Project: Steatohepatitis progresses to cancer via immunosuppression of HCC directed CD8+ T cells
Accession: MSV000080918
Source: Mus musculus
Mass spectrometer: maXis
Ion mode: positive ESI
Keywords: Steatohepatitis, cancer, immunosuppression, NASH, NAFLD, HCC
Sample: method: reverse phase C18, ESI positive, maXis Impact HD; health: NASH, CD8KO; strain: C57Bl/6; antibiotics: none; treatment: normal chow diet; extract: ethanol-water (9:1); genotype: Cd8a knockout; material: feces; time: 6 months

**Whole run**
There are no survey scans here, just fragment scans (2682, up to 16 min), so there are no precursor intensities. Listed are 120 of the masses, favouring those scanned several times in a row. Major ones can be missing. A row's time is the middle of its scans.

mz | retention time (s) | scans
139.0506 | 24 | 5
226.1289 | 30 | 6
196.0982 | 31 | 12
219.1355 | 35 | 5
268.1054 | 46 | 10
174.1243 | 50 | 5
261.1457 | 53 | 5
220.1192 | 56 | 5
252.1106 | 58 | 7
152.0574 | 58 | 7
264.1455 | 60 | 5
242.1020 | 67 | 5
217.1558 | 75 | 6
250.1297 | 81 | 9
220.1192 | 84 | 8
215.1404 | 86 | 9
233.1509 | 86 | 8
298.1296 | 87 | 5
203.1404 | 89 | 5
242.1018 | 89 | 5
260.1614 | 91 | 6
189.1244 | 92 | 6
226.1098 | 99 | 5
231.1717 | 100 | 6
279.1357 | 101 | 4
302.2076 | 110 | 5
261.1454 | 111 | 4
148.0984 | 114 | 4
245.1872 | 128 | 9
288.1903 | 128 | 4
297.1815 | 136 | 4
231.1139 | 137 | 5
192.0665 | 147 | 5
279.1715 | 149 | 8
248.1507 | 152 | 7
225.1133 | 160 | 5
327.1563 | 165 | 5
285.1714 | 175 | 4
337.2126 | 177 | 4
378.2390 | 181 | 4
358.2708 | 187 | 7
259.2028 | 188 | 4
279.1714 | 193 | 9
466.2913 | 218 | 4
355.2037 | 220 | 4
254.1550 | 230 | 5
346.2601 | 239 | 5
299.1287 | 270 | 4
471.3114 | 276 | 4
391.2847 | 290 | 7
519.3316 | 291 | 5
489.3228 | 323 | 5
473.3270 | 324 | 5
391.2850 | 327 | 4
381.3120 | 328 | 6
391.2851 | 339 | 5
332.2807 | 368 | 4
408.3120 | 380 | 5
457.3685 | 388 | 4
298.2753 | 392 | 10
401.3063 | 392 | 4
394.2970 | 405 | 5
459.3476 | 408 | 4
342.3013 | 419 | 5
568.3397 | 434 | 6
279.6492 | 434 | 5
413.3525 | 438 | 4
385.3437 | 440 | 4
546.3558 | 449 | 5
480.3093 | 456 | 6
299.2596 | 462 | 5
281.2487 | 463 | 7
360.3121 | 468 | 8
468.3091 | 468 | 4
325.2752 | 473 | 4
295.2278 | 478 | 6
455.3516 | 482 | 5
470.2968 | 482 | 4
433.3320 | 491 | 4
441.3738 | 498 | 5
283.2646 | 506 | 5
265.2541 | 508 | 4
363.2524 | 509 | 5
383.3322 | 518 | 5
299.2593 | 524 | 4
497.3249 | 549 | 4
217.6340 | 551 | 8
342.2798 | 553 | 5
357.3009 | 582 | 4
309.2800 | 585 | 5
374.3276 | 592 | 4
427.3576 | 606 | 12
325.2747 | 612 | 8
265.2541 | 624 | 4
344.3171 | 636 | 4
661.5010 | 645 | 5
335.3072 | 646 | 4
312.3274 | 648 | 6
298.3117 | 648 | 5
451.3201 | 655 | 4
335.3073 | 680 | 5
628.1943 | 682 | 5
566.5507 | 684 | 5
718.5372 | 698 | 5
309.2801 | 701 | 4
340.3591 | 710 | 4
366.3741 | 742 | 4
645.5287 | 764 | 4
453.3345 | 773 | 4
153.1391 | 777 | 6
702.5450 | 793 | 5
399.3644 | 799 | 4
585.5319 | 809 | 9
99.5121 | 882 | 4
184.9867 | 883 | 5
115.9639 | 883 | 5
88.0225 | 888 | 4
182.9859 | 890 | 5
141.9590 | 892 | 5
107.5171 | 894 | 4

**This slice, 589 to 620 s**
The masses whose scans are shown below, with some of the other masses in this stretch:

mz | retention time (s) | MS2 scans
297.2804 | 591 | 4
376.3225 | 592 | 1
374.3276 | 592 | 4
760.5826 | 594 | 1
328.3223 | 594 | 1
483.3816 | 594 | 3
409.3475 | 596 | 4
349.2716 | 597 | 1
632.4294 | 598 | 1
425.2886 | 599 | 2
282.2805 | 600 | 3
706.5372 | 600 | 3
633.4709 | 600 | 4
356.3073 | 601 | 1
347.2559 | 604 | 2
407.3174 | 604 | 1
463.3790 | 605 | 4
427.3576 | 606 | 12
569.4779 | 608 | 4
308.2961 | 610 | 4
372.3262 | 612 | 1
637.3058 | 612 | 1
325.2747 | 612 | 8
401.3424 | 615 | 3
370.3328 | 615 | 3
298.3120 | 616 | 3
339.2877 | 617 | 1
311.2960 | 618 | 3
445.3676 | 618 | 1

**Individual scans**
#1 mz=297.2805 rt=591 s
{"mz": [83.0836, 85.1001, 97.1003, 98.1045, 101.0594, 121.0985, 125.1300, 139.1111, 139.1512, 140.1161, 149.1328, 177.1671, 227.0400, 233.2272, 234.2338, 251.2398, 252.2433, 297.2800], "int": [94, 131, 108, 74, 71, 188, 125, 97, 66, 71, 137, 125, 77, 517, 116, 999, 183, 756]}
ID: Best ion formula, uncertain: C19H37O2+.

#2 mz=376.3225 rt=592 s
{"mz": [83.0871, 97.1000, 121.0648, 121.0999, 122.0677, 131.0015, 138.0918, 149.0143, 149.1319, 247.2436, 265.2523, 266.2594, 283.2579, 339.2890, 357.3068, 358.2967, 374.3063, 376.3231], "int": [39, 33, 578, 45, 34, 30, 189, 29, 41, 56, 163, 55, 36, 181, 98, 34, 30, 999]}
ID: [M+H]+ of C24H41NO2; a weak lead is N-[2-(4-hydroxyphenyl)ethyl]hexadecanamide, CCCCCCCCCCCCCCCC(=O)NCCc1ccc(O)cc1 or something close to it. Likely class: Phenols.
Annotated peaks:
97.1000: C7H13+
121.0648: C8H9O+
138.0918: C8H12NO+
149.1319: C11H17+
247.2436: C18H31+ loss of C6H11NO2
265.2523: C18H33O+ loss of C6H9NO
376.3231: precursor
Structure candidates for C24H41NO2 [M+H]+, most likely first:
N-[2-(4-hydroxyphenyl)ethyl]hexadecanamide, CCCCCCCCCCCCCCCC(=O)NCCc1ccc(O)cc1, p=0.22
N-[(4-methoxyphenyl)methyl]hexadecanamide, CCCCCCCCCCCCCCCC(=O)NCc1ccc(OC)cc1, p=0.03
something else, p=0.75

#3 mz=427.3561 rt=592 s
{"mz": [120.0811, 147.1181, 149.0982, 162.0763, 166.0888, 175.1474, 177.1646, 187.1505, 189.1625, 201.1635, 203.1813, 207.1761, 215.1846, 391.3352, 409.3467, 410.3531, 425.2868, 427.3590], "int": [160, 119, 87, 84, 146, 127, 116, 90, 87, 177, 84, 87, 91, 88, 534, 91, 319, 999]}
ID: Precursor loses H2O to 409.3467, 2 H2O to 391.3352. Small ions: 147.1181 C11H15+, 120.0811 C8H10N+. No formula scored well. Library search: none.

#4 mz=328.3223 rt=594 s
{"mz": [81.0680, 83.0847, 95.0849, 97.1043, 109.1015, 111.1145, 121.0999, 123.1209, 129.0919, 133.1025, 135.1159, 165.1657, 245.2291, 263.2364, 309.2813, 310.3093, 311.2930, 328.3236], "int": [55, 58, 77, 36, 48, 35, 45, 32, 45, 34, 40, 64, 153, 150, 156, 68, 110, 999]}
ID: C20H42NO2+; most likely C20H41NO2 as [M+H]+. No structure assigned.

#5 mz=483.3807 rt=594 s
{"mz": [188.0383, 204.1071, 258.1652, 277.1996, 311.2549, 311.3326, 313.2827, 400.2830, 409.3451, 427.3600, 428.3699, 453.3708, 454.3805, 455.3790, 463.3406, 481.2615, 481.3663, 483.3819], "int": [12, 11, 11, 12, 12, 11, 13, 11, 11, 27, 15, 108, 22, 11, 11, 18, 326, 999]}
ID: The ion is C30H52NaO3+. A better scan would help confirm this.

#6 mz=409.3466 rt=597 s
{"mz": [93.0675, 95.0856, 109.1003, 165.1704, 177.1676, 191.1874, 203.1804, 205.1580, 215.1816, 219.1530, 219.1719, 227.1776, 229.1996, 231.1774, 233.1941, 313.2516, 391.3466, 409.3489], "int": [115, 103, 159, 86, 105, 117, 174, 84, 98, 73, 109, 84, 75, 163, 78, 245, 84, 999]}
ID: Best ion formula, uncertain: C29H45O+.

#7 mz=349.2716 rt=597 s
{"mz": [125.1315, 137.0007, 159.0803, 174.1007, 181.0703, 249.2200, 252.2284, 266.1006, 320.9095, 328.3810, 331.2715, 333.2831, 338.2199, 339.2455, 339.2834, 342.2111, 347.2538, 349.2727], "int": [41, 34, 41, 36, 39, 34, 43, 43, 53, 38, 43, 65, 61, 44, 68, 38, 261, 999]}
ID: Best ion formula, uncertain: C22H37O3+. A better scan would help confirm this.

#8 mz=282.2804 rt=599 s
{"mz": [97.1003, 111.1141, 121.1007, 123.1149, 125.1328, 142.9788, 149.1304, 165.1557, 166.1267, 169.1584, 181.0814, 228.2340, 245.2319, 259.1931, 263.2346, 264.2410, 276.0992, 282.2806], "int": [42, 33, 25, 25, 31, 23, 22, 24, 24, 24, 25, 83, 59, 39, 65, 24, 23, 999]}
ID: Best ion formula, uncertain: C18H36NO+.

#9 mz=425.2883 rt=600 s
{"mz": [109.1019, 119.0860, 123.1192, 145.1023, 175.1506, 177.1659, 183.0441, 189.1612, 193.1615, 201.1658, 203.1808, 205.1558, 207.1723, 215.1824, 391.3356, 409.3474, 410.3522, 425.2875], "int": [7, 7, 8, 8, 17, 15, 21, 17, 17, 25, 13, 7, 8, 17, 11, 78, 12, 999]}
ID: Small ions: 145.1023 C11H13+, 119.0860 C9H11+, 109.1019 C8H13+. No formula scored well. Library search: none.

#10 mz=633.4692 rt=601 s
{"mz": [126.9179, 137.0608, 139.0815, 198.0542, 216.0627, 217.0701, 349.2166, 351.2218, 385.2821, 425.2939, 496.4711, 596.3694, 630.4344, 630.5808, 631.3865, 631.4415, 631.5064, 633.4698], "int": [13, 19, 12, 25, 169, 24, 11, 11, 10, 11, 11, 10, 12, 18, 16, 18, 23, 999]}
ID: Best ion formula, uncertain: C36H66NaO7+. This ion alone may not settle the call.
Annotated peaks:
137.0608: C8H9O2+
425.2939: C24H41O6+
633.4698: precursor

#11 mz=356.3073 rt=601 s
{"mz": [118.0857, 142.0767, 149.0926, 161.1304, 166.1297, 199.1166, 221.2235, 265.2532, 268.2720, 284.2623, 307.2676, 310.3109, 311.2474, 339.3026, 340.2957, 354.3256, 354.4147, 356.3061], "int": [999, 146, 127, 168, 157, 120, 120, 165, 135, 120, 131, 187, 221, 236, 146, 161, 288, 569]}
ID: Small ions: 118.0857 C5H12NO2+. No formula scored well. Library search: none.

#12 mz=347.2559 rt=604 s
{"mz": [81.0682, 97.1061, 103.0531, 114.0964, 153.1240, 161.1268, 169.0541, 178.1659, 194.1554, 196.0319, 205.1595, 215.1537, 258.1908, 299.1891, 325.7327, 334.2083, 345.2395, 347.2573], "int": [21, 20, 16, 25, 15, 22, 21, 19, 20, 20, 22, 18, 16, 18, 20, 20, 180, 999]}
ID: Best ion formula, uncertain: C20H36NaO3+. A better scan would help confirm this.

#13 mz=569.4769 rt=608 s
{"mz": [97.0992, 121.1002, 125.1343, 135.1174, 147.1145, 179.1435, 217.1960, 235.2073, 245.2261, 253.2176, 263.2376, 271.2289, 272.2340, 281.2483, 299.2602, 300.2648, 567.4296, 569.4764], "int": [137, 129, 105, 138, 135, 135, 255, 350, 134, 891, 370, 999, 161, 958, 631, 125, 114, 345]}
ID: Best ion formula, uncertain: C34H65O6+.
Annotated peaks:
121.1002: C9H13+
135.1174: C10H15+
179.1435: C12H19O+
217.1960: C16H25+
235.2073: C16H27O+
245.2261: C18H29+
253.2176: C16H29O2+
263.2376: C18H31O+
271.2289: C16H31O3+
281.2483: C18H33O2+
299.2602: C18H35O3+
569.4764: precursor

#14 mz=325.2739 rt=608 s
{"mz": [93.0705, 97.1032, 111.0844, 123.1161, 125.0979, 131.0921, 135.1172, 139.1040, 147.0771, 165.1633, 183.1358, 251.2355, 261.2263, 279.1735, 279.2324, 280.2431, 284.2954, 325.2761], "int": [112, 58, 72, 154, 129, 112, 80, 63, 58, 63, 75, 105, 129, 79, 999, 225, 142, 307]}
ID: Best ion formula, uncertain: C20H37O3+.
Annotated peaks:
93.0705: C7H9+
123.1161: C9H15+
135.1172: C10H15+ loss of C10H22O3
165.1633: C12H21+ loss of C8H16O3
251.2355: C17H31O+ loss of C3H6O2
279.2324: C18H31O2+ loss of C2H6O
325.2761: precursor

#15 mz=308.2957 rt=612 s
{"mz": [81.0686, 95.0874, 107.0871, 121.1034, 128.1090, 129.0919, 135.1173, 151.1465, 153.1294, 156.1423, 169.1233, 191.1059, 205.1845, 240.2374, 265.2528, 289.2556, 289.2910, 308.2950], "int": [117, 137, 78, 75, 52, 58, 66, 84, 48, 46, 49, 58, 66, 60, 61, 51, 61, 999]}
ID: Small ions: 135.1173 C10H15+. No formula scored well. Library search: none.

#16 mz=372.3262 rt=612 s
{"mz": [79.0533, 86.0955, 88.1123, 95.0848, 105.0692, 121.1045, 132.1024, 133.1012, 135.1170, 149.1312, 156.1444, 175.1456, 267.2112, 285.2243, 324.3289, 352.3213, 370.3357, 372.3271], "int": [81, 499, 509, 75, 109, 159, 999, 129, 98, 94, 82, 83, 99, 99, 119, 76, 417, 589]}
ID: Best ion formula, uncertain: C25H42NO+. A better scan would help confirm this.

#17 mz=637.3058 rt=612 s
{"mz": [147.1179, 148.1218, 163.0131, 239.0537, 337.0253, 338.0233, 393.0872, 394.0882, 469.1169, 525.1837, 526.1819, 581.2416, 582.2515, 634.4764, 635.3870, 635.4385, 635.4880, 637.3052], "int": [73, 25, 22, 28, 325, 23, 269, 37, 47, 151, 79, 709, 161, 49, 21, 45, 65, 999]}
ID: Best ion formula, uncertain: C33H51O8P2+.
Annotated peaks:
147.1179: C11H15+
393.0872: C15H23O8P2+
469.1169: C21H27O8P2+ loss of C12H24
525.1837: C25H35O8P2+ loss of C8H16
581.2416: C29H43O8P2+ loss of C4H8
637.3052: precursor
Structure candidates for C33H50O8P2 [M+H]+, most likely first:
CC(C)(C)c1ccc(OP2(=O)OCC3(CO2)COP(=O)(Oc2ccc(C(C)(C)C)cc2C(C)(C)C)OC3)c(C(C)(C)C)c1, p=0.47
something else, p=0.53

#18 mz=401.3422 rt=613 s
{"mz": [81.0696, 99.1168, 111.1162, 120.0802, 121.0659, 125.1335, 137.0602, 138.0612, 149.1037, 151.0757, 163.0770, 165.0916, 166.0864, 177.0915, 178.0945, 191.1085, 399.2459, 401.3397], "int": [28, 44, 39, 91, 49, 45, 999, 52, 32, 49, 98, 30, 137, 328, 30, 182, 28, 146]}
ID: C27H45O2+; most likely C27H44O2 as [M+H]+. No structure assigned. Likely class: Prenol lipids.
Annotated peaks:
99.1168: C7H15+
121.0659: C8H9O+
125.1335: C9H17+
137.0602: C8H9O2+
151.0757: C9H11O2+
163.0770: C10H11O2+
177.0915: C11H13O2+
191.1085: C12H15O2+
401.3397: precursor

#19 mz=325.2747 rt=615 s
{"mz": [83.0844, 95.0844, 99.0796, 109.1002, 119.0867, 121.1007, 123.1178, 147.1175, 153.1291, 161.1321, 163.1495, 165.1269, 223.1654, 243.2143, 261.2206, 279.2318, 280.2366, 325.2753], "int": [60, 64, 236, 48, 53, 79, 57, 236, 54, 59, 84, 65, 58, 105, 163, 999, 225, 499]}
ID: Tentatively the lipid FA 18:2;O ethyl ester (C20H36O3, [M+H]+).
Annotated peaks:
83.0844: C6H11+
95.0844: C7H11+
99.0796: C6H11O+
109.1002: C8H13+
119.0867: C9H11+
121.1007: C9H13+
123.1178: C9H15+
147.1175: C11H15+
153.1291: C10H17O+ loss of C10H20O2
161.1321: C12H17+
163.1495: C12H19+ loss of C8H18O3
165.1269: C11H17O+ loss of C9H20O2
261.2206: C18H29O+
279.2318: C18H31O2+ loss of C2H6O
325.2753: precursor

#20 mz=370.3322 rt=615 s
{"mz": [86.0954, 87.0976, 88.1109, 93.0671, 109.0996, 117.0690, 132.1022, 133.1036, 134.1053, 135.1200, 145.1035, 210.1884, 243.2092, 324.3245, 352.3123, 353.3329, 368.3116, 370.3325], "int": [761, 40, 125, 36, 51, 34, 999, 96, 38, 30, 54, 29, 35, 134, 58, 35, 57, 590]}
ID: The ion is C22H44NO3+. A better scan would help confirm this.
Annotated peaks:
86.0954: C5H12N+
132.1022: C6H14NO2+
324.3245: C21H42NO+ loss of CH2O2
370.3325: precursor

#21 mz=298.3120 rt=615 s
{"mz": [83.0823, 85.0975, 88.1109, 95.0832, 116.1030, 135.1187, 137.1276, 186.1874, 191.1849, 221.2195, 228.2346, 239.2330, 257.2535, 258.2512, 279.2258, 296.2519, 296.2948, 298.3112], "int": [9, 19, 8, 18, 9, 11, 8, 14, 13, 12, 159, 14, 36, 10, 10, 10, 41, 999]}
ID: C19H40NO+; most likely C19H39NO as [M+H]+. No structure assigned. A better scan would help confirm this.
Annotated peaks:
228.2346: C14H30NO+ loss of C5H10
298.3112: precursor

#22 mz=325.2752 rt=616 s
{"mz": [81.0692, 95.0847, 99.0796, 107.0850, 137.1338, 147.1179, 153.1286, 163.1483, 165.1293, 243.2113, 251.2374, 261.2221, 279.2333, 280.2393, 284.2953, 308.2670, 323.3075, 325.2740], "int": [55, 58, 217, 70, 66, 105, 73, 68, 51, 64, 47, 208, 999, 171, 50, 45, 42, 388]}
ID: Tentatively the lipid FA 18:2;O ethyl ester (C20H36O3, [M+H]+).
Annotated peaks:
81.0692: C6H9+
95.0847: C7H11+
99.0796: C6H11O+
107.0850: C8H11+
137.1338: C10H17+ loss of C10H20O3
147.1179: C11H15+
153.1286: C10H17O+ loss of C10H20O2
163.1483: C12H19+ loss of C8H18O3
243.2113: C18H27+
251.2374: C17H31O+ loss of C3H6O2
261.2221: C18H29O+
279.2333: C18H31O2+ loss of C2H6O
325.2740: precursor

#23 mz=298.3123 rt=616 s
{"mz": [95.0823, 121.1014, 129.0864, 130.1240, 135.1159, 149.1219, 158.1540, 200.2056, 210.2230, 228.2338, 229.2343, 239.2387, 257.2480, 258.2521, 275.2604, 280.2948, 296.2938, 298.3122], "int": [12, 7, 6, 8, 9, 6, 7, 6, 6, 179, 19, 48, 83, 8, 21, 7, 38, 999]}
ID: Likely amylamine-C14:0, CCCCCCCCCCCCCC(=O)NCCCCC or a close isomer (C19H39NO, [M+H]+).
Annotated peaks:
130.1240: C7H16NO+ loss of C12H24
135.1159: C10H15+
228.2338: C14H30NO+ loss of C5H10
239.2387: C16H31O+ loss of C3H9N
298.3122: precursor
Structure candidates for C19H39NO [M+H]+, most likely first:
amylamine-C14:0, CCCCCCCCCCCCCC(=O)NCCCCC, p=0.04
CCCCCCCCCCCCCC(=O)NCC(C)CC (in silico), p=0.03
3-methylbutan-1-amine tetradecanoyl chloride, CCCCCCCCCCCCCC(=O)NCCC(C)C, p=0.03
something else, p=0.90

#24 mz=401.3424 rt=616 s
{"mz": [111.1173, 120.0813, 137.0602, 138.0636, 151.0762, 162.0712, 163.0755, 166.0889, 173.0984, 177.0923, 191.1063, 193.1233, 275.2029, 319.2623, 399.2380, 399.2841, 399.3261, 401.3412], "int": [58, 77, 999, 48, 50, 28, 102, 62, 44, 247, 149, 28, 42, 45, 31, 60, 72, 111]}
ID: C27H45O2+; most likely C27H44O2 as [M+H]+. No structure assigned. Likely class: Prenol lipids.
Annotated peaks:
111.1173: C8H15+
137.0602: C8H9O2+
151.0762: C9H11O2+
163.0755: C10H11O2+
177.0923: C11H13O2+
191.1063: C12H15O2+
275.2029: C18H27O2+ loss of C9H18
319.2623: C21H35O2+ loss of C6H10
401.3412: precursor

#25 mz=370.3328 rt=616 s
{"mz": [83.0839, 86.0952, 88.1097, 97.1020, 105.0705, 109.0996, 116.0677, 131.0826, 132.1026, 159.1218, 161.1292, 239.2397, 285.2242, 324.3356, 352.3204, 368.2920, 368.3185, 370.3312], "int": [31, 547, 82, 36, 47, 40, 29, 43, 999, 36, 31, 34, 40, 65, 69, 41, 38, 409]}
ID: The ion is C22H44NO3+. A better scan would help confirm this.
Annotated peaks:
105.0705: C8H9+
132.1026: C6H14NO2+
352.3204: C22H42NO2+ loss of H2O
370.3312: precursor

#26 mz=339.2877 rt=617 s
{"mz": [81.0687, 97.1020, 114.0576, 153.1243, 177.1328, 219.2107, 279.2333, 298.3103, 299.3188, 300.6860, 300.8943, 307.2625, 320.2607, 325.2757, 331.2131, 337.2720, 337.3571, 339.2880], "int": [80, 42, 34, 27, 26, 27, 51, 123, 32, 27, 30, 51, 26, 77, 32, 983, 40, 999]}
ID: Best ion formula, uncertain: C21H39O3+. A better scan would help confirm this.

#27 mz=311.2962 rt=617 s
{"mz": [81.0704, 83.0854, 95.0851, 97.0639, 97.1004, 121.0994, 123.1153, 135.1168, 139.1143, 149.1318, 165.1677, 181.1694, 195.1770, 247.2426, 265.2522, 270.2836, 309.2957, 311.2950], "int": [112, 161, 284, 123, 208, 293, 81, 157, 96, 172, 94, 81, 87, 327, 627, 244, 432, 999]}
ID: C20H39O2+; most likely C20H38O2 as [M+H]+. No structure assigned.
Annotated peaks:
81.0704: C6H9+
83.0854: C6H11+
95.0851: C7H11+
97.0639: C6H9O+
97.1004: C7H13+
135.1168: C10H15+
149.1318: C11H17+
247.2426: C18H31+
265.2522: C18H33O+ loss of C2H6O
311.2950: precursor

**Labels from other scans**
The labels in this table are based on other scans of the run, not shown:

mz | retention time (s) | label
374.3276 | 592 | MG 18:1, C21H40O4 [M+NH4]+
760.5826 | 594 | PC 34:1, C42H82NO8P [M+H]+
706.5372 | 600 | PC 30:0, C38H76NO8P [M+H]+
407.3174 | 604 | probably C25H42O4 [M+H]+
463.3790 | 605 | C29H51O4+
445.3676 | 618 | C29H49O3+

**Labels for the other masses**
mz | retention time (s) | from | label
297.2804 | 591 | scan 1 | tentatively C19H37O2+
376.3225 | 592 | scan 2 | tentatively N-[2-(4-hydroxyphenyl)ethyl]hexadecanamide or an isomer, C24H41NO2 [M+H]+
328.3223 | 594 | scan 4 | probably C20H41NO2 [M+H]+
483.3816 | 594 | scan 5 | probably C30H52NaO3+
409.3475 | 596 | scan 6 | tentatively C29H45O+
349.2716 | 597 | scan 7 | tentatively C22H37O3+
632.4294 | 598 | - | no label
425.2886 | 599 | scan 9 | no label
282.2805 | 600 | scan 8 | tentatively C18H36NO+
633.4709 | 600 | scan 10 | tentatively C36H66NaO7+
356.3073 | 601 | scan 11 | no label
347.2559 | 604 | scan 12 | tentatively C20H36NaO3+
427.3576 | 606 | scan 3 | no label
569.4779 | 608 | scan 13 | tentatively C34H65O6+
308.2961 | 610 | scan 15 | no label
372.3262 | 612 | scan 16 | tentatively C25H42NO+
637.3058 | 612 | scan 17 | tentatively C33H51O8P2+
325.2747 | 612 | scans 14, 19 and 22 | tentatively FA 18:2;O ethyl ester, C20H36O3 [M+H]+
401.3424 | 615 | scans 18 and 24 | probably C27H44O2 [M+H]+
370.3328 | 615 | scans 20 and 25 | probably C22H44NO3+
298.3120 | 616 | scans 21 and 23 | likely amylamine-C14:0 or an isomer, C19H39NO [M+H]+
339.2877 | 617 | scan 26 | tentatively C21H39O3+
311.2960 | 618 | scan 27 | probably C20H38O2 [M+H]+